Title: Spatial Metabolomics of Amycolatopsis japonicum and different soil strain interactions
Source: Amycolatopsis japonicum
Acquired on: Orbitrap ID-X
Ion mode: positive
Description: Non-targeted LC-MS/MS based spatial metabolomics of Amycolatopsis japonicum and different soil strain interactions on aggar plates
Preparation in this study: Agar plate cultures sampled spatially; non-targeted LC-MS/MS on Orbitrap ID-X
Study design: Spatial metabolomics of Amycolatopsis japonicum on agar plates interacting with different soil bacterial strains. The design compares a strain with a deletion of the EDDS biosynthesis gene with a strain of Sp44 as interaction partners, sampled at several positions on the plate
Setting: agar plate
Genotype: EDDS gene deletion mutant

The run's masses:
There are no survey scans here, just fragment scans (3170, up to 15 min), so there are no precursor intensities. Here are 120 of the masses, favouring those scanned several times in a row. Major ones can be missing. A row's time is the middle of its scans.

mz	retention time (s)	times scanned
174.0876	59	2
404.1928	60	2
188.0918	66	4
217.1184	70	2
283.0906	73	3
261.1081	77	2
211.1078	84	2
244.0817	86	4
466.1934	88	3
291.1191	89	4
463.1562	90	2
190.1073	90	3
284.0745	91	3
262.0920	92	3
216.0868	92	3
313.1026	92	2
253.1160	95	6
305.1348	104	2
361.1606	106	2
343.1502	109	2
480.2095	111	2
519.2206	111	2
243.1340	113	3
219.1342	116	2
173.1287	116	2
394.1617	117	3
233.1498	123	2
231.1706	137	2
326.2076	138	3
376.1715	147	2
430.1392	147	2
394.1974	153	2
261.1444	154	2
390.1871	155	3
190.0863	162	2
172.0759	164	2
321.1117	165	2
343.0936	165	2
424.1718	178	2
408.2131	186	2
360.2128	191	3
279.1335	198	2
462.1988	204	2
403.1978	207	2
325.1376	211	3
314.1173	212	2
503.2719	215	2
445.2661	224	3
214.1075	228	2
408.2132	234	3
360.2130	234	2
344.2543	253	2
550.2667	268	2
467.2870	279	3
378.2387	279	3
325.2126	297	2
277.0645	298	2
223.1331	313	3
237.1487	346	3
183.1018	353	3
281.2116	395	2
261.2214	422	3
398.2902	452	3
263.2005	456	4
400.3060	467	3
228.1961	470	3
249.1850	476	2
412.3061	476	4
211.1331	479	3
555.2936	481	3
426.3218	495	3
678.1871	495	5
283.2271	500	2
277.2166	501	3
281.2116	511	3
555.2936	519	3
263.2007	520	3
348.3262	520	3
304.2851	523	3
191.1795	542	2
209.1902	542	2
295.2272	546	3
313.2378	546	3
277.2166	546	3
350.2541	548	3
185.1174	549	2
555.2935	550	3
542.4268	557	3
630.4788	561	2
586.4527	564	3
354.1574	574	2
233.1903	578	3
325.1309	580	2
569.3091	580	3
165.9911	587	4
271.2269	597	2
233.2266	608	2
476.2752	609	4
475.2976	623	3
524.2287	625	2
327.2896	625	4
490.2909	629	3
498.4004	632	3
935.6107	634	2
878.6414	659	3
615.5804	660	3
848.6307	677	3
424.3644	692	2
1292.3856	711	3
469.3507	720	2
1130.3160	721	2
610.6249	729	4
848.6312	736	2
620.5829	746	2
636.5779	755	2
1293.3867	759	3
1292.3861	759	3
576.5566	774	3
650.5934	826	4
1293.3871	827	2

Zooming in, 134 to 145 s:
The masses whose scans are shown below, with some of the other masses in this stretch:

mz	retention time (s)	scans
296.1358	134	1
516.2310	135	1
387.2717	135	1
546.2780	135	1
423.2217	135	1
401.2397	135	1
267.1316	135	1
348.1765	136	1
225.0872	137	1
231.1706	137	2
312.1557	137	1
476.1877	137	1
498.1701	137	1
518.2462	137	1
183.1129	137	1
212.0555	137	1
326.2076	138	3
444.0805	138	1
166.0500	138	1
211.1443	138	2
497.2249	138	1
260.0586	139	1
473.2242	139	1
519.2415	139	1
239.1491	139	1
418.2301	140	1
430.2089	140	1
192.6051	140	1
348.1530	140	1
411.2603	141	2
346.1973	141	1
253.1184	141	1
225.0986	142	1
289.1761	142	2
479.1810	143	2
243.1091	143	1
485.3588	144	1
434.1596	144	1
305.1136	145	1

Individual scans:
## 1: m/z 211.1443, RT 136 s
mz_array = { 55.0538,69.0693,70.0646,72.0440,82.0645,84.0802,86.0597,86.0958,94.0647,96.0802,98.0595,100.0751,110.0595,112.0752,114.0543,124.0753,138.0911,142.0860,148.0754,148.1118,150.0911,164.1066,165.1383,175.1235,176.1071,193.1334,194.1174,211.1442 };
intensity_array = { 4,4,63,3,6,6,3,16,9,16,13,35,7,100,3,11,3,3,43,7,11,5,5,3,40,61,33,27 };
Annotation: C11H19N2O2+; most likely C11H18N2O2 as [M+H]+. No structure assigned. (p = 0.93)

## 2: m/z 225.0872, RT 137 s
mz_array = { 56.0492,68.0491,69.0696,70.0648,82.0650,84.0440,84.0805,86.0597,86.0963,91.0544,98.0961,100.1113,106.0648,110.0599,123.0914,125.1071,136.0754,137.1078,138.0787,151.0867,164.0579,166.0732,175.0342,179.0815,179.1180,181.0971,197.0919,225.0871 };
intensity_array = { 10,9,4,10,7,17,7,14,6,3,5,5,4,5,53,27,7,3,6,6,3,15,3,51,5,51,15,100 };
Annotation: Composition C10H13N2O4+; not identified further. (p = 0.99)

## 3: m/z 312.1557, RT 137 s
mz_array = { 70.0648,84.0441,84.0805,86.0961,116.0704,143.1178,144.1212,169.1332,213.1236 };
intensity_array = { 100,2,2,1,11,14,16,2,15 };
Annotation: C14H22N3O5+; most likely C14H21N3O5 as [M+H]+. No structure assigned. (p = 0.99). Class: Polypeptides.
Ranked candidates for C14H21N3O5 [M+H]+:
  0.20 CC(=O)NCC(=O)N1CCCC1C(=O)N1CCCC1C(=O)O (in silico)
  0.80 something else

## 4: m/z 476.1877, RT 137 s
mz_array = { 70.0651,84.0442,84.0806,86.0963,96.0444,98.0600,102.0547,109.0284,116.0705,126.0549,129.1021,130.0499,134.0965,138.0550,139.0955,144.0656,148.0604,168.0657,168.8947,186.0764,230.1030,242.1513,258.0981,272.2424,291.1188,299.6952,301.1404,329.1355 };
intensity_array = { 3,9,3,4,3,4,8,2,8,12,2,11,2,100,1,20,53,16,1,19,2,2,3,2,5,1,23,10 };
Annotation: Putatively (anNAM)-Ae (C19H29N3O11, [M+H]+): CC(=O)NC1C2OCC(O2)C(O)C1OC(C)C(=O)NC(C)C(=O)NC(CCC(=O)O)C(=O)O. Compound class: Organic acids and derivatives / Carboxylic acids and derivatives.

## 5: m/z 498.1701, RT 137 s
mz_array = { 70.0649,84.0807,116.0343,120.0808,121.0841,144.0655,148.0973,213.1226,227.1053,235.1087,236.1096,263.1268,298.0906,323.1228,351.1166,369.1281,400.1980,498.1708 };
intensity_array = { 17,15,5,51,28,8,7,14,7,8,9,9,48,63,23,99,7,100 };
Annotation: Appears at about the same time as scan 4, and together they fit one molecule, C19H29N3O11, as [M+H]+ there and [M+Na]+ here. [M+Na]+ of C19H29N3O11; a weak lead is (anNAM)-Ae, CC(=O)NC1C2OCC(O2)C(O)C1OC(C)C(=O)NC(C)C(=O)NC(CCC(=O)O)C(=O)O or something close to it. (p = 0.53) Class: Carboxylic acids and derivatives. Another ion of the same compound would help confirm this.

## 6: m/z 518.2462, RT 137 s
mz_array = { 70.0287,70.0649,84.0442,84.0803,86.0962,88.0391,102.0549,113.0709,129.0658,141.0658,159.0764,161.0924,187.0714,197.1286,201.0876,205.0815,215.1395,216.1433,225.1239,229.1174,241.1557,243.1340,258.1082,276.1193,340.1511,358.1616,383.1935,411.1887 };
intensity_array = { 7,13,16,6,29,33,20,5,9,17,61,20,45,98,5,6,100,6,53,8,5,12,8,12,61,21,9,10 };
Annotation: Best ion formula, uncertain: C21H36N5O10+. (p = 0.69)

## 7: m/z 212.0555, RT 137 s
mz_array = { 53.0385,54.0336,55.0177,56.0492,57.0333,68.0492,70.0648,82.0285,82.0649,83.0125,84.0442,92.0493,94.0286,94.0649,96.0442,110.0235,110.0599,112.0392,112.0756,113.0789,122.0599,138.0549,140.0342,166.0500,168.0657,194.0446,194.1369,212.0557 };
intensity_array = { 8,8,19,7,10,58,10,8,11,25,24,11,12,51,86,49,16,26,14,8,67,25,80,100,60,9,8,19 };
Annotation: Composition C9H10NO5+; not identified further. (p = 1.00)

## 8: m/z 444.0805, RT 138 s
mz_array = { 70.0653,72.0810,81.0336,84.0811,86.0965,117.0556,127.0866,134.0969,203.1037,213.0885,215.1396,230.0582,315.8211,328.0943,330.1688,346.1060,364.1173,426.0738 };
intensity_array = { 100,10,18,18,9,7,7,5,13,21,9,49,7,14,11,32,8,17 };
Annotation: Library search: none. No formula scored well. Small ions: 86.0965 C5H12N+, 84.0811 C5H10N+, 81.0336 C5H5O+, 72.0810 C4H10N+, 70.0653 C4H8N+. Commonly read as 84.0811 (lysine or pipecolate immonium), 70.0653 (proline immonium), though other structures fit.

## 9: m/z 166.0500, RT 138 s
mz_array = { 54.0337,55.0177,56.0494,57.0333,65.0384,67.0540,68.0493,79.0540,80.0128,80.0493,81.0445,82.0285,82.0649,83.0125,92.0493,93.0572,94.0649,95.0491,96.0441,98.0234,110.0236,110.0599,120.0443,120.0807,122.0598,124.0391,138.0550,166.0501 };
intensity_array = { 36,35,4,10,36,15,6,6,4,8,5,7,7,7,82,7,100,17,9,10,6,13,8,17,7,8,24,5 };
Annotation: Composition C8H8NO3+; not identified further. (p = 0.99)

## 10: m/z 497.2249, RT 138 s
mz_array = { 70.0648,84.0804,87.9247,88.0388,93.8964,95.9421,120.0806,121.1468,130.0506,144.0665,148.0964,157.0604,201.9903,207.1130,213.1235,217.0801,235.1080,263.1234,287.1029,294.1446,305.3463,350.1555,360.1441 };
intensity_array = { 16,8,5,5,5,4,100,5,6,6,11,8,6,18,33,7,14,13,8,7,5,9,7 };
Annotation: Best ion formula, uncertain: C22H33N4O9+. This scan alone may not settle the call. (p = 0.73)

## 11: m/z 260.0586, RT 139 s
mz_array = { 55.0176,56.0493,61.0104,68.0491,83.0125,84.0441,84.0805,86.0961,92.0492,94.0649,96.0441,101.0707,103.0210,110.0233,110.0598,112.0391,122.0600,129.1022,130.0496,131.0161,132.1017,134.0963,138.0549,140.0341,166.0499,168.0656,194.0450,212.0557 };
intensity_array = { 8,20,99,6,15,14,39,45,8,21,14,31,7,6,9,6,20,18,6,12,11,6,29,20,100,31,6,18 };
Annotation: C10H14NO5S+; most likely C10H13NO5S as [M+H]+. No structure assigned. (p = 0.82) Class: Carboxylic acids and derivatives.

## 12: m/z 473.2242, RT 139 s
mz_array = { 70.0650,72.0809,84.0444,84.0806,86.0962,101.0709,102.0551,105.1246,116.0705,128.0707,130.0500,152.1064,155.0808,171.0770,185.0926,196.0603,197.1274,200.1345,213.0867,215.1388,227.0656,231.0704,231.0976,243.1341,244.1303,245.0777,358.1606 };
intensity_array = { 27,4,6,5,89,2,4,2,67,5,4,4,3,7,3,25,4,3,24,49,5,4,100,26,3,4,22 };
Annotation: C20H33N4O9+; most likely C20H32N4O9 as [M+H]+. No structure assigned. (p = 1.00). Class: Polypeptides.
Ranked candidates for C20H32N4O9 [M+H]+:
  0.09 CC(C)CC(N)C(=O)NC(CCC(=O)O)C(=O)NC(CC(=O)O)C(=O)N1CCCC1C(=O)O (in silico)
  0.07 CCC(C)C(N)C(=O)NC(CCC(=O)O)C(=O)NC(CC(=O)O)C(=O)N1CCCC1C(=O)O (in silico)
  0.84 something else

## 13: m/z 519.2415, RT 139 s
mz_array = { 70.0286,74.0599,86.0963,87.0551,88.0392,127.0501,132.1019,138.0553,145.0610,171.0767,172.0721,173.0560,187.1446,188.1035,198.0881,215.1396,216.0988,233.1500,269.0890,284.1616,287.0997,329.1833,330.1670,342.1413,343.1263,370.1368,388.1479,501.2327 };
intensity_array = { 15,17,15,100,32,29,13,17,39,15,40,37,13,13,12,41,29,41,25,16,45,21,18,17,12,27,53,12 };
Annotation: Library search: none. No formula scored well. Small ions: 173.0560 C6H9N2O4+, 145.0610 C5H9N2O3+, 127.0501 C5H7N2O2+, 88.0392 C3H6NO2+, 87.0551 C3H7N2O+.

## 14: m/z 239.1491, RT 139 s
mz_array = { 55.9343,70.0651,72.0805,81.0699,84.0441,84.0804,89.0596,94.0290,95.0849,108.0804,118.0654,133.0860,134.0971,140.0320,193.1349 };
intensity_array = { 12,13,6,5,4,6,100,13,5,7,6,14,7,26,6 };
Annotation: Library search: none. No formula scored well. Small ions: 133.0860 C6H13O3+, 108.0804 C7H10N+, 94.0290 C5H4NO+, 89.0596 C4H9O2+, 70.0651 C4H8N+. Commonly read as 89.0596 (polyethylene glycol unit), though other structures fit.

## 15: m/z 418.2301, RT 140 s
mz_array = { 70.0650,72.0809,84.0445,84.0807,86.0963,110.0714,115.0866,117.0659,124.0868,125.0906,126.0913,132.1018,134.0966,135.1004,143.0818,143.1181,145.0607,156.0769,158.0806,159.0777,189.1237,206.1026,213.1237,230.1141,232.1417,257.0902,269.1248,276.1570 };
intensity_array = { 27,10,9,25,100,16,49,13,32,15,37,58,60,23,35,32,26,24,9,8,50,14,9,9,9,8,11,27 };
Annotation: C17H32N5O7+; most likely C17H31N5O7 as [M+H]+. No structure assigned. (p = 0.93) Class: Polypeptides.

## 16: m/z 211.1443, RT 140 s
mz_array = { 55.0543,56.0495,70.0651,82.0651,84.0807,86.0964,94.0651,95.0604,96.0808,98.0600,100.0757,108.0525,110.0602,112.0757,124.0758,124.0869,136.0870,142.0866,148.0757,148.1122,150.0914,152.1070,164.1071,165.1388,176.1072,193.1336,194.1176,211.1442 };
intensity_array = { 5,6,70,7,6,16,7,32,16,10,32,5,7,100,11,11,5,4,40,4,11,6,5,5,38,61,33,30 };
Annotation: C11H19N2O2+; most likely C11H18N2O2 as [M+H]+. No structure assigned. (p = 0.92)

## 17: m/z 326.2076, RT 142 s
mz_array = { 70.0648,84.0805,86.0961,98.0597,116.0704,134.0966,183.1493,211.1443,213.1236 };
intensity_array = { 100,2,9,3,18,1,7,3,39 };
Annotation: [M+H]+ of C16H27N3O4; a weak lead is Ile-Pro-Pro, CCC(C)C(N)C(=O)N1CCCC1C(=O)N1CCCC1C(=O)O or something close to it. (p = 0.57) Class: Polypeptides.

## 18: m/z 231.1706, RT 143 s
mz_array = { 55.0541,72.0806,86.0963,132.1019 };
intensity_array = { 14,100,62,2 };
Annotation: [M+H]+ of C11H22N2O3; a weak lead is ValylIsoleucine, CCC(C)C(NC(=O)C(N)C(C)C)C(=O)O or something close to it. (p = 0.55) Class: Carboxylic acids and derivatives.

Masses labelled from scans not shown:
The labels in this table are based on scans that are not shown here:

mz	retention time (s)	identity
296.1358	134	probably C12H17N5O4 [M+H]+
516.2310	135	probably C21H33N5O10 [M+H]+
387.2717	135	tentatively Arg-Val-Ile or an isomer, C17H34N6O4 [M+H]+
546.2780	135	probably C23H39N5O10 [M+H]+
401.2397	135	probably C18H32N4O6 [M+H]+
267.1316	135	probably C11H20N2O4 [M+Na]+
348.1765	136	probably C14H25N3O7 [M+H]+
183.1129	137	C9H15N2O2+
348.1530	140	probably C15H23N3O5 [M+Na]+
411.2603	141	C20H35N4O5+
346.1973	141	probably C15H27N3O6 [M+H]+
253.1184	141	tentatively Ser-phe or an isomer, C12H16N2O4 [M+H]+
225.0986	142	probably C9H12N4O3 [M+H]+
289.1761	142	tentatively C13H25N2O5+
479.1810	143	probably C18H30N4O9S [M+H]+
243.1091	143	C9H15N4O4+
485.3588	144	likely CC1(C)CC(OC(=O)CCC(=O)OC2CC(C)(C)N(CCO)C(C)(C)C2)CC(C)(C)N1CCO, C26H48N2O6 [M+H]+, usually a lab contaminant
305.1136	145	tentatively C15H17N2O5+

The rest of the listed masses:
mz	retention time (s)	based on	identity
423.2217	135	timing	probably [M+Na]+ of the molecule that gives 401.2397 (C18H32N4O6)
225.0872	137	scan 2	C10H13N2O4+
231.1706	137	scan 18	tentatively ValylIsoleucine or an isomer, C11H22N2O3 [M+H]+
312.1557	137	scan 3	probably C14H21N3O5 [M+H]+
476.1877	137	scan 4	putatively (anNAM)-Ae, C19H29N3O11 [M+H]+
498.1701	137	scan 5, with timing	probably [M+Na]+ of the molecule that gives 476.1877 (putatively (anNAM)-Ae)
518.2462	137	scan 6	tentatively C21H36N5O10+
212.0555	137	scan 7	C9H10NO5+
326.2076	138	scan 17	tentatively Ile-Pro-Pro or an isomer, C16H27N3O4 [M+H]+
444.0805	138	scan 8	unknown
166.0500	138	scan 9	C8H8NO3+
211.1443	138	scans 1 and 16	probably C11H18N2O2 [M+H]+
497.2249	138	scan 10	tentatively C22H33N4O9+
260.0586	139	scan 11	probably C10H13NO5S [M+H]+
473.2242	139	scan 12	probably C20H32N4O9 [M+H]+
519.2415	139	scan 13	unknown
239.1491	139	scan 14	unknown
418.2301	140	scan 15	probably C17H31N5O7 [M+H]+
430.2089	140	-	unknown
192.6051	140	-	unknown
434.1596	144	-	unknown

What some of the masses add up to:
- At 135 s, 2 masses probably come from one molecule, C18H32N4O6: 401.2397 [M+H]+ and 423.2217 [M+Na]+.
- At 137 s, 2 masses probably come from one molecule, putatively (anNAM)-Ae (C19H29N3O11): 476.1877 [M+H]+ and 498.1701 [M+Na]+.